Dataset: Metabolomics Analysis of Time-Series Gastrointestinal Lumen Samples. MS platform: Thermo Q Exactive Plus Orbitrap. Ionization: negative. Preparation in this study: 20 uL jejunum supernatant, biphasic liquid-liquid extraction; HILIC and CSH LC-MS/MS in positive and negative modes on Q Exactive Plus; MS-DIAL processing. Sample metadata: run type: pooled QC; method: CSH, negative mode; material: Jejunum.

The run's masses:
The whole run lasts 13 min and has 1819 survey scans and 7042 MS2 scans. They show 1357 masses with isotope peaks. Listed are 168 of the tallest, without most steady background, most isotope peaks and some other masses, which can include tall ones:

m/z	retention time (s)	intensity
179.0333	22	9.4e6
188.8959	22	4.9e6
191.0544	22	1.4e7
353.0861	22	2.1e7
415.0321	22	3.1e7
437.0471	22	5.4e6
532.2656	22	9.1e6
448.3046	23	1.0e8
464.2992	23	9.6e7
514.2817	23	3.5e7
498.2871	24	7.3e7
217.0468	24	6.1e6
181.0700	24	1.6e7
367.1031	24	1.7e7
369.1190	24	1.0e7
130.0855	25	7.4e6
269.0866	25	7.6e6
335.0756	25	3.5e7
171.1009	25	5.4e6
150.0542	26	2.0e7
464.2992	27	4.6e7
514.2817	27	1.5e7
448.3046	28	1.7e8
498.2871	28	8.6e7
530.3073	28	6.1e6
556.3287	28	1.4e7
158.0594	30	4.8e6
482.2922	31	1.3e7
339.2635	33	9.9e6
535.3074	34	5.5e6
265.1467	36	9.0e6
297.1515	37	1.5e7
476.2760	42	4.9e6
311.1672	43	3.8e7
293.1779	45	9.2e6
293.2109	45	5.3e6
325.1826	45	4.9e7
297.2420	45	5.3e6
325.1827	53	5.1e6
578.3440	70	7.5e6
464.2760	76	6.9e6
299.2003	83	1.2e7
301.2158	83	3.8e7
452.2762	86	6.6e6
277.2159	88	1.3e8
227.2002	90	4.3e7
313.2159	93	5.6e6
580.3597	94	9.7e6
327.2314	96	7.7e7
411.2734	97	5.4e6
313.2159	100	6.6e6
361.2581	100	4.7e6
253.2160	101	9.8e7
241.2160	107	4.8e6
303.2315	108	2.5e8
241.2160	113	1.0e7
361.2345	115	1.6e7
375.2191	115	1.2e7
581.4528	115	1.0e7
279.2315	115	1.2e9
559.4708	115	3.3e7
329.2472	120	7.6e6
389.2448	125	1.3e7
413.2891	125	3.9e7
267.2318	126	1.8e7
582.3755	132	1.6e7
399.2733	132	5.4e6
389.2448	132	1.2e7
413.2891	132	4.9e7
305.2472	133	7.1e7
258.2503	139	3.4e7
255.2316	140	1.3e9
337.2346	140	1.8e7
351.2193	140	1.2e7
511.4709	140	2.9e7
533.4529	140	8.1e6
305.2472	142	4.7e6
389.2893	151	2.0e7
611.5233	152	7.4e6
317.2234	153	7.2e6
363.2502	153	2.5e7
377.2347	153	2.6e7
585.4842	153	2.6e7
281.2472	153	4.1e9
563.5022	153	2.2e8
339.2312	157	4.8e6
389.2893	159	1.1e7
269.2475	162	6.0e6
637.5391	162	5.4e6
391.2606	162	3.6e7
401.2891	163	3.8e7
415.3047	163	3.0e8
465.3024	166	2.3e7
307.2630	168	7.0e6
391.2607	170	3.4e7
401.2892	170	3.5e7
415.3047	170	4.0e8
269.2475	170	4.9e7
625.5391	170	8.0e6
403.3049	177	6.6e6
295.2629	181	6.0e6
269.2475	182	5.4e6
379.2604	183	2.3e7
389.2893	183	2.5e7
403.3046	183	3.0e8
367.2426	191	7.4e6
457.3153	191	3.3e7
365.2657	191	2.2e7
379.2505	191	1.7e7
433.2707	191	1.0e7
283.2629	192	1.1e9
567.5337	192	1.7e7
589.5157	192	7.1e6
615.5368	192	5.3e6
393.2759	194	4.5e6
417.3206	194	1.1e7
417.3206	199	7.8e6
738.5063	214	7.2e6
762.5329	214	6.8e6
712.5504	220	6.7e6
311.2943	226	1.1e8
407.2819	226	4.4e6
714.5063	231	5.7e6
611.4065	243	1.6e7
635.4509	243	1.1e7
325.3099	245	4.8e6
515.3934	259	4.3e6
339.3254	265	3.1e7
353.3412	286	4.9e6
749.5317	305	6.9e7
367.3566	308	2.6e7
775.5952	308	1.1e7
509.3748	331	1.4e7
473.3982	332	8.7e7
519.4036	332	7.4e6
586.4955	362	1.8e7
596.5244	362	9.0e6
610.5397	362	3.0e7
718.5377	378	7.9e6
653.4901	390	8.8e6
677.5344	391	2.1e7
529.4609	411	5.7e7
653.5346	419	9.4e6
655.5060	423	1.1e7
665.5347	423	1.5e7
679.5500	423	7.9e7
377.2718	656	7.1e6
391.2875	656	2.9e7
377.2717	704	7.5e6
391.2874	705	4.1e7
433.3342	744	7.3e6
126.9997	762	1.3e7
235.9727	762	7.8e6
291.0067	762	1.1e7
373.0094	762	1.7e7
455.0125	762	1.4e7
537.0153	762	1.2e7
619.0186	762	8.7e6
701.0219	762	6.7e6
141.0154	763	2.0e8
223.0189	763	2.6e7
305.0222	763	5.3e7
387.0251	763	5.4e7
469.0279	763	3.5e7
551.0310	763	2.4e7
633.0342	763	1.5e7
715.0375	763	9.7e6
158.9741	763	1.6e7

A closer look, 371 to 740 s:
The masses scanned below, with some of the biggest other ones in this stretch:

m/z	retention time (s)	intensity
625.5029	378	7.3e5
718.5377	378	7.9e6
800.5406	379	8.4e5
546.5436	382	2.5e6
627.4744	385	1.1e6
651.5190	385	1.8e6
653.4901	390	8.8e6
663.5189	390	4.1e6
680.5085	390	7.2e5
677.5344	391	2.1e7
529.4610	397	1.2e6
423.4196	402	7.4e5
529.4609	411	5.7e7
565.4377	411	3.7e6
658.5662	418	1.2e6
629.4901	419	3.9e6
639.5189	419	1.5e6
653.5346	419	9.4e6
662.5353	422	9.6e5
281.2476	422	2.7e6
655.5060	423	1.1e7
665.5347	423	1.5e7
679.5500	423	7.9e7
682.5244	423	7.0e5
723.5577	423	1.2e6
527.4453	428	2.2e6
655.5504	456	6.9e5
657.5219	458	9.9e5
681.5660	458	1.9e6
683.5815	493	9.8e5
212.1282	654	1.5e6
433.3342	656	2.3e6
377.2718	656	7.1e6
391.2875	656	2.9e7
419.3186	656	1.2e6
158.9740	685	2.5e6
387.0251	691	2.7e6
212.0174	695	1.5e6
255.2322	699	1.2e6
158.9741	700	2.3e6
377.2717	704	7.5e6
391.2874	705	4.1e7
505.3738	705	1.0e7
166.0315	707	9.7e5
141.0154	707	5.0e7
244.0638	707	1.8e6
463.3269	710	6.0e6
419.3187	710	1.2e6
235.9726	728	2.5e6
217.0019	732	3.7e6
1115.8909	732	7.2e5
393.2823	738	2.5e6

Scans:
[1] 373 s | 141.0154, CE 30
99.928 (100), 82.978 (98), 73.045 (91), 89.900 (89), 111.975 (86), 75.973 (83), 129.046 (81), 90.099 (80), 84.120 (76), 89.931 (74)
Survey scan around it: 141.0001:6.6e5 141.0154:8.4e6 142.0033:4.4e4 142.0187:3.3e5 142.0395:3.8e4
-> Likely inorganic or metal-containing ion.

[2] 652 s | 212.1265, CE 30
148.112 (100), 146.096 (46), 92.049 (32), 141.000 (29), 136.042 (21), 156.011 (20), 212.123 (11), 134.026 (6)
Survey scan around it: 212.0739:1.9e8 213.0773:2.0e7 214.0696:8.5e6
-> Unassigned. The spectrum may be mixed.

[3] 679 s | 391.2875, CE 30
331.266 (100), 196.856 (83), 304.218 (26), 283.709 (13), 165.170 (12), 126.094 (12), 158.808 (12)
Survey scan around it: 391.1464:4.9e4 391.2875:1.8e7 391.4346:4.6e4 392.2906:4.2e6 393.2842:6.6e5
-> Ion formula probably C21H43O4S-. A better scan would help confirm this. Some main peaks are unassigned, so the spectrum may be mixed.

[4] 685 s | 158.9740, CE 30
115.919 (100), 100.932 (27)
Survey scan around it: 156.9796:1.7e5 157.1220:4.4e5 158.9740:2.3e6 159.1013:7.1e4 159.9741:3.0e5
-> Likely inorganic or metal-containing ion.

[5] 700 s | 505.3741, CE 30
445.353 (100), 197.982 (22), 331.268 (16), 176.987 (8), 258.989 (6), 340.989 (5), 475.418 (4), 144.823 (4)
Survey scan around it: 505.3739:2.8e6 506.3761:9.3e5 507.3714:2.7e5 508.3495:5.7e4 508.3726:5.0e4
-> Ion formula probably C27H53O8-. A better scan would help confirm this.

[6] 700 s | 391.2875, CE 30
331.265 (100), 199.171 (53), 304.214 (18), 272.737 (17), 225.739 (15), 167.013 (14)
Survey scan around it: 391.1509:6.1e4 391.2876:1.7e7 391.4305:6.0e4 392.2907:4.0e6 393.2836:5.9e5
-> Ion formula probably C21H43O4S-. A better scan would help confirm this.

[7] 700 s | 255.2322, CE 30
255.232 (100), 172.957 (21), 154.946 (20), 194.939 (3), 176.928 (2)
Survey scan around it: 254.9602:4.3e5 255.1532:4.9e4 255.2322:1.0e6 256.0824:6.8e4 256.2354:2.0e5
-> Ion formula probably C16H31O2-.

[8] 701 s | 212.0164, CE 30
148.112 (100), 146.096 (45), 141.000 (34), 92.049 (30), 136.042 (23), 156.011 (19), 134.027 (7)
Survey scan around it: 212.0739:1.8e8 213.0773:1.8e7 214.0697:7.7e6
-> No confident match or formula. The spectrum may be mixed.

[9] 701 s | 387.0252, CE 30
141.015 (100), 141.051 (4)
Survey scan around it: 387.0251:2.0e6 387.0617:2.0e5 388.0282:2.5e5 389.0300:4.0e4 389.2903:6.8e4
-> Probably not a sample metabolite as such: salt cluster ion, C10H15O10Na4-.

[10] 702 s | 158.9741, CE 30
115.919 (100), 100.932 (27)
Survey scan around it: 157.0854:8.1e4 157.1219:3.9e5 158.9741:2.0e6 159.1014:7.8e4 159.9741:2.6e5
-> Likely inorganic or metal-containing ion.

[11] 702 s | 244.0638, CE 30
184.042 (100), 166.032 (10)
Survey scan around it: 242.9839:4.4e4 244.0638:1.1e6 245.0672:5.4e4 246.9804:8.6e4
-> Ion formula probably C10H14NO4S-. A better scan would help confirm this.
Peak assignments: 166.032 C8H8NOS- (loss of C2H6O3) | 184.042 C8H10NO2S- (loss of C2H4O2)

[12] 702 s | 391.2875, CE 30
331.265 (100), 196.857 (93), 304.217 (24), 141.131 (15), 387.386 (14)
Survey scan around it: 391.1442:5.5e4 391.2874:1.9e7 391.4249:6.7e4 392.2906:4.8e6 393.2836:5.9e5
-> Ion formula probably C21H43O4S-. A better scan would help confirm this. Some main peaks are unassigned, so the spectrum may be mixed.

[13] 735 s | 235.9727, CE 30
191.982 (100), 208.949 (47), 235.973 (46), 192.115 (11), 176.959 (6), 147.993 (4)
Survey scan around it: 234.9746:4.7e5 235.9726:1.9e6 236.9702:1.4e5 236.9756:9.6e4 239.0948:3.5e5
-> Likely inorganic or metal-containing ion.

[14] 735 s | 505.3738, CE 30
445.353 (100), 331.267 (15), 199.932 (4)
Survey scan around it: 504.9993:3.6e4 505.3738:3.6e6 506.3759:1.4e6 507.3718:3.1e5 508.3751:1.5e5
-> Ion formula probably C27H53O8-.

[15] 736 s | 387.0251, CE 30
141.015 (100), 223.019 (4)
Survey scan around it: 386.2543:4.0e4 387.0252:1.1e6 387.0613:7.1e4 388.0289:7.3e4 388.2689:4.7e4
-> Probably not a sample metabolite as such: salt cluster ion, C10H15O10Na4-.

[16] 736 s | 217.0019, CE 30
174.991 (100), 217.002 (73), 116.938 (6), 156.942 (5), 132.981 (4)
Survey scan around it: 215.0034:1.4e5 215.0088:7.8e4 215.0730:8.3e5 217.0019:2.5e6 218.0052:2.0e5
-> Neutral losses: C2H2O to 174.991. Ranked ion formulas (unconfirmed): C7H6ClN2O4-, score 0.14.

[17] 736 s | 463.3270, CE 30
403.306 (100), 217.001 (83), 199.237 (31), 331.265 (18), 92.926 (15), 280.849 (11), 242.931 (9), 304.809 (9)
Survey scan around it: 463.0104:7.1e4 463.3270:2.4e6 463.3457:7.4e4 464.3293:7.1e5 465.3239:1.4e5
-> Ion formula probably C24H47O8-. A better scan would help confirm this. Some main peaks are unassigned, so the spectrum may be mixed.

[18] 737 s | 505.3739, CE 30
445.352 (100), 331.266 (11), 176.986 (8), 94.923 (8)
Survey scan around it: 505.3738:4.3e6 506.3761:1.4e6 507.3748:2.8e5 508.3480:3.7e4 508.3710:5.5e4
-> Ion formula probably C27H53O8-. A better scan would help confirm this.
Peak assignments: 445.352 C25H49O6- (loss of C2H4O2)

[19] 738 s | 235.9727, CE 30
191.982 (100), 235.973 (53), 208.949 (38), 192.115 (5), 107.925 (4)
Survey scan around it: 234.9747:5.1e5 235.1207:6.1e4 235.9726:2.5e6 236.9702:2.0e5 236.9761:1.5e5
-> Likely inorganic or metal-containing ion.

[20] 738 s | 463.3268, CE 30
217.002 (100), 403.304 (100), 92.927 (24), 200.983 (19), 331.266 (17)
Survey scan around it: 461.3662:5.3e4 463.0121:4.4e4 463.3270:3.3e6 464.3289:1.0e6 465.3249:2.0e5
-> Ion formula probably C24H47O8-. A better scan would help confirm this. Some main peaks are unassigned, so the spectrum may be mixed.

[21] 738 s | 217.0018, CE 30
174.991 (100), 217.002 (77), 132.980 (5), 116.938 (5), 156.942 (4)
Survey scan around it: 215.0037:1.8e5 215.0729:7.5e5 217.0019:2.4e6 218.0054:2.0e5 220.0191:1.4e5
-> Neutral losses: C2H2O to 174.991. Ranked ion formulas (unconfirmed): C7H6ClN2O4-, score 0.15.

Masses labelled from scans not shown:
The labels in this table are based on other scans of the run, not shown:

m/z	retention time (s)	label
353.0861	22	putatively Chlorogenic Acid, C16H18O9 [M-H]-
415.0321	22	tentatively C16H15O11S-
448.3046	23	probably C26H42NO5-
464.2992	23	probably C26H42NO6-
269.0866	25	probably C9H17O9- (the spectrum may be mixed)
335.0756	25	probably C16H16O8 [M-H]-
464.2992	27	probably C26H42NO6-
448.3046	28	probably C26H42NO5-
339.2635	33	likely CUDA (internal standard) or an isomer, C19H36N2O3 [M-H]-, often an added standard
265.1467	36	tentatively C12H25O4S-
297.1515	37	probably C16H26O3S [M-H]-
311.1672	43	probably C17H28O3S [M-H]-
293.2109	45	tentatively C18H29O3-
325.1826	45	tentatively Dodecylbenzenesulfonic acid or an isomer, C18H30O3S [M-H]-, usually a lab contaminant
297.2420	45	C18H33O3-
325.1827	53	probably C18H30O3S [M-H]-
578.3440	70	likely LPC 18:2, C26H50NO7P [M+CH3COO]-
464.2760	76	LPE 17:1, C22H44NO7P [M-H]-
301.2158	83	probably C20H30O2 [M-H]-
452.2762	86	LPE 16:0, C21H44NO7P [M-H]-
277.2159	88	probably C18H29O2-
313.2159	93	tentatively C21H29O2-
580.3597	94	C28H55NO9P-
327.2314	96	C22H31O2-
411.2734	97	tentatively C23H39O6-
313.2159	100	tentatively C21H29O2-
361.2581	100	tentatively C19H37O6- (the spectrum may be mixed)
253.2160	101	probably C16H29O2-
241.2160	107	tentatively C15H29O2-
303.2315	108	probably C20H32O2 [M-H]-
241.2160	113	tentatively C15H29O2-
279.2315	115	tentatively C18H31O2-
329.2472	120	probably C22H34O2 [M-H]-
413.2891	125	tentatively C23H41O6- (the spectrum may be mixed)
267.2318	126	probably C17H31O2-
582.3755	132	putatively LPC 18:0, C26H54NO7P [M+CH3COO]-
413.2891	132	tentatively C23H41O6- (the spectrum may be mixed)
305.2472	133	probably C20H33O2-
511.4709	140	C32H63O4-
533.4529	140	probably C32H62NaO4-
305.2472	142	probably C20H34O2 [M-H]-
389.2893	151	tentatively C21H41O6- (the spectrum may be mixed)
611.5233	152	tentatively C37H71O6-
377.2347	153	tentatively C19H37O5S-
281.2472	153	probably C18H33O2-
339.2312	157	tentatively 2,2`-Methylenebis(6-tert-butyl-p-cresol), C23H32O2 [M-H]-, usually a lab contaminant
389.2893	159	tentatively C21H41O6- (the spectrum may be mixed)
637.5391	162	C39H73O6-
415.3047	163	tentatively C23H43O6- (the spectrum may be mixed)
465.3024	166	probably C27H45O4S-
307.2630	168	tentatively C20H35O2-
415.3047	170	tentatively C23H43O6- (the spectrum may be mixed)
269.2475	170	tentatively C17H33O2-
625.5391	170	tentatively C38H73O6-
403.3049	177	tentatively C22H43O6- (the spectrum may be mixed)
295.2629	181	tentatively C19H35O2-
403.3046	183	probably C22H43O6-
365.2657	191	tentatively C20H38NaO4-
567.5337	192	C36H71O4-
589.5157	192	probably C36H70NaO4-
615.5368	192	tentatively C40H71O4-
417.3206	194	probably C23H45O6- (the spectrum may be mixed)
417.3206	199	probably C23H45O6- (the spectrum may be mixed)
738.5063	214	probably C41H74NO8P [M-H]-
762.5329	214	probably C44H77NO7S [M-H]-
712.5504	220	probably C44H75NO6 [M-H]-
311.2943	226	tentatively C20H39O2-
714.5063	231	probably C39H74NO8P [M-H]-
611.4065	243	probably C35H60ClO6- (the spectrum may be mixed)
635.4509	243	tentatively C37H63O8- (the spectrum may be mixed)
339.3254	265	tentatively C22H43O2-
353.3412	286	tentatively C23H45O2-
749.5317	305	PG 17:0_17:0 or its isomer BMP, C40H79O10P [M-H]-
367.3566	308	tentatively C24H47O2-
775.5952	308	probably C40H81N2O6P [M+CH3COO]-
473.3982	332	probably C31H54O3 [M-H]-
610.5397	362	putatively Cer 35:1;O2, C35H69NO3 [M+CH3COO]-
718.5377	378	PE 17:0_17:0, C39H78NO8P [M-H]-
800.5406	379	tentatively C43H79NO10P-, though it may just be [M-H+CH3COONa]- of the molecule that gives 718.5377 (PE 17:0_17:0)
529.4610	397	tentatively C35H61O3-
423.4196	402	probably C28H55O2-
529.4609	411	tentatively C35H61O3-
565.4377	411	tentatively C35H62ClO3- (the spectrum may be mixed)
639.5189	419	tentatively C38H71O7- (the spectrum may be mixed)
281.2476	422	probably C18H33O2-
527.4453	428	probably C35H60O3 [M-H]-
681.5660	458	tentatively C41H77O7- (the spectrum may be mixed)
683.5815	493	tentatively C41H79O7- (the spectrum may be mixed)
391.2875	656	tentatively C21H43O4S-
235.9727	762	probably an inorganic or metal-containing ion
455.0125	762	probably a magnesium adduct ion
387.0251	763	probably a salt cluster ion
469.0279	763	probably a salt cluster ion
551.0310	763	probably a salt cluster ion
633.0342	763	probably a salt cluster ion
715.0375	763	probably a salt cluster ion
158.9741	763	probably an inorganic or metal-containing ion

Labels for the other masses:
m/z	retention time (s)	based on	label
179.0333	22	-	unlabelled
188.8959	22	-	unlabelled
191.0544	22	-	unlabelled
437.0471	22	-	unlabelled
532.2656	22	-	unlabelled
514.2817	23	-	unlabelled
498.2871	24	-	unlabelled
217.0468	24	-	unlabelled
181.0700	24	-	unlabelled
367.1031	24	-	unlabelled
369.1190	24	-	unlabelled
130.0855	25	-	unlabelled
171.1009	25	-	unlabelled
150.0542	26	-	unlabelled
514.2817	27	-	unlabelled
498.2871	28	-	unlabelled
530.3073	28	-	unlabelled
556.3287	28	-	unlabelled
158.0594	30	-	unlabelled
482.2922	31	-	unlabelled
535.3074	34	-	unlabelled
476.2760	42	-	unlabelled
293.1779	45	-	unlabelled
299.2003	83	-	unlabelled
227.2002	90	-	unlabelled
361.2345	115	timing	probably [M-H+CH3COONa]- of the molecule that gives 279.2315 (tentatively C18H32O2)
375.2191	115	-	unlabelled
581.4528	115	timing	probably [2M+Na-2H]- of the molecule that gives 279.2315 (tentatively C18H32O2)
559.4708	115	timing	probably [2M-H]- of the molecule that gives 279.2315 (tentatively C18H32O2)
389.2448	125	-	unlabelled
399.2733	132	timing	probably [M+HCOO]- of the molecule that gives 413.2891 (tentatively C21H38O4)
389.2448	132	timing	probably [M+Cl]- of the molecule that gives 413.2891 (tentatively C21H38O4)
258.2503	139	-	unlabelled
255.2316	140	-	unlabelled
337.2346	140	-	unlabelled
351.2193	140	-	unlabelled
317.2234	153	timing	probably [M+Cl]- of the molecule that gives 281.2472 (C18H34O2)
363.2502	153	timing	probably [M-H+CH3COONa]- of the molecule that gives 281.2472 (C18H34O2)
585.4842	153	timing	probably [2M+Na-2H]- of the molecule that gives 281.2472 (C18H34O2)
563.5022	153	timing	probably [2M-H]- of the molecule that gives 281.2472 (C18H34O2)
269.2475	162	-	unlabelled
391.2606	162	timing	probably [M+Cl]- of the molecule that gives 415.3047 (tentatively C21H40O4)
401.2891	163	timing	probably [M+HCOO]- of the molecule that gives 415.3047 (tentatively C21H40O4)
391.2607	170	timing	probably [M+Cl]- of the molecule that gives 415.3047 (tentatively C21H40O4)
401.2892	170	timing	probably [M+HCOO]- of the molecule that gives 415.3047 (tentatively C21H40O4)
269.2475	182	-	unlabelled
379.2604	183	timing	probably [M+Cl]- of the molecule that gives 403.3046 (C20H40O4)
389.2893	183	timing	probably [M+HCOO]- of the molecule that gives 403.3046 (C20H40O4)
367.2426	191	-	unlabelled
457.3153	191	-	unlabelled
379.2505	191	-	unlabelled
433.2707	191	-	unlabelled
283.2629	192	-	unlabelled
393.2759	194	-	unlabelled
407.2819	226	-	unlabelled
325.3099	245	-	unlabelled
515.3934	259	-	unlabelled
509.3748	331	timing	probably [M+Cl]- of the molecule that gives 473.3982 (C31H54O3)
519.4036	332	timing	probably [M+HCOO]- of the molecule that gives 473.3982 (C31H54O3)
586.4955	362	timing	probably [M+Cl]- of the molecule that gives 610.5397 (putatively Cer 35:1;O2)
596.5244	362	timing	probably [M+HCOO]- of the molecule that gives 610.5397 (putatively Cer 35:1;O2)
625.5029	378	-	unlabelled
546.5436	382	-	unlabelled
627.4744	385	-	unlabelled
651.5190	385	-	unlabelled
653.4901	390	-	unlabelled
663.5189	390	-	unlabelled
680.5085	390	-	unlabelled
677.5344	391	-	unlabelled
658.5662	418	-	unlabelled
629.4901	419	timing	probably [M+Cl]- of the molecule that gives 639.5189 (tentatively C37H70O5)
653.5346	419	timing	probably [M+CH3COO]- of the molecule that gives 639.5189 (tentatively C37H70O5)
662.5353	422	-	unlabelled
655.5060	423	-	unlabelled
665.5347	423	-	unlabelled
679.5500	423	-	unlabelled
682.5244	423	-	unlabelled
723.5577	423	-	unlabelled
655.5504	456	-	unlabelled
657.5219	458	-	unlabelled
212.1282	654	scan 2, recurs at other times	unlabelled (perhaps background, or a peak's tail)
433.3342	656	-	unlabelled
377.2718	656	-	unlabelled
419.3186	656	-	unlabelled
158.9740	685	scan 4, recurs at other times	probably an inorganic or metal-containing ion (perhaps background, or a peak's tail)
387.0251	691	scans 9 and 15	probably a salt cluster ion
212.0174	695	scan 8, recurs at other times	unlabelled (perhaps background, or a peak's tail)
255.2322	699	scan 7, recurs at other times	tentatively C16H31O2- (perhaps background, or a peak's tail)
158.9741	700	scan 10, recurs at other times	probably an inorganic or metal-containing ion (perhaps background, or a peak's tail)
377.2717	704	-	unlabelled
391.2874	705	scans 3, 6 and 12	tentatively C21H43O4S- (the spectrum may be mixed)
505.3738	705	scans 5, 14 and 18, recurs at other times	tentatively C27H53O8- (perhaps background, or a peak's tail)
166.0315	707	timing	probably an in-source fragment of the molecule that gives 244.0638 (tentatively C10H14NO4S-)
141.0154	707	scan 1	probably an inorganic or metal-containing ion
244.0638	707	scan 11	tentatively C10H14NO4S-
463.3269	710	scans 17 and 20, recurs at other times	tentatively C24H47O8- (the spectrum may be mixed) (perhaps background, or a peak's tail)
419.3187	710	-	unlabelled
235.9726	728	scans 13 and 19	probably an inorganic or metal-containing ion
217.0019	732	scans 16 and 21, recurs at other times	unlabelled (perhaps background, or a peak's tail)
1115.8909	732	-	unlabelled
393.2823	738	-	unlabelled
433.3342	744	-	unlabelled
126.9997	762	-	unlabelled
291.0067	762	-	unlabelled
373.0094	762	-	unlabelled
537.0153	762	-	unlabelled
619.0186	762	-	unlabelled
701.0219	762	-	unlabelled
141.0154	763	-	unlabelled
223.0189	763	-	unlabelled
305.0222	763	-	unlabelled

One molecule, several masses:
- At 115 s, 4 masses probably come from one molecule, C18H32O2: 279.2315 [M-H]-, 361.2345 [M-H+CH3COONa]-, 559.4708 [2M-H]- and 581.4528 [2M+Na-2H]-.
- At 132 s, 3 masses probably come from one molecule, C21H38O4: 413.2891 [M+CH3COO]-, 399.2733 [M+HCOO]- and 389.2448 [M+Cl]-.
- At 153 s, 5 masses probably come from one molecule, C18H34O2: 281.2472 [M-H]-, 317.2234 [M+Cl]-, 363.2502 [M-H+CH3COONa]-, 563.5022 [2M-H]- and 585.4842 [2M+Na-2H]-.
- At 163 s, 3 masses probably come from one molecule, C21H40O4: 415.3047 [M+CH3COO]-, 401.2891 [M+HCOO]- and 391.2606 [M+Cl]-.
- At 170 s, 3 masses probably come from one molecule, C21H40O4: 415.3047 [M+CH3COO]-, 401.2892 [M+HCOO]- and 391.2607 [M+Cl]-.
- At 183 s, 3 masses probably come from one molecule, C20H40O4: 403.3046 [M+CH3COO]-, 389.2893 [M+HCOO]- and 379.2604 [M+Cl]-.
- At 332 s, 3 masses probably come from one molecule, C31H54O3: 473.3982 [M-H]-, 519.4036 [M+HCOO]- and 509.3748 [M+Cl]-.
- At 362 s, 3 masses probably come from one molecule, putatively Cer 35:1;O2 (C35H69NO3): 610.5397 [M+CH3COO]-, 596.5244 [M+HCOO]- and 586.4955 [M+Cl]-.
- At 419 s, 3 masses probably come from one molecule, C37H70O5: 639.5189 [M+HCOO]-, 653.5346 [M+CH3COO]- and 629.4901 [M+Cl]-.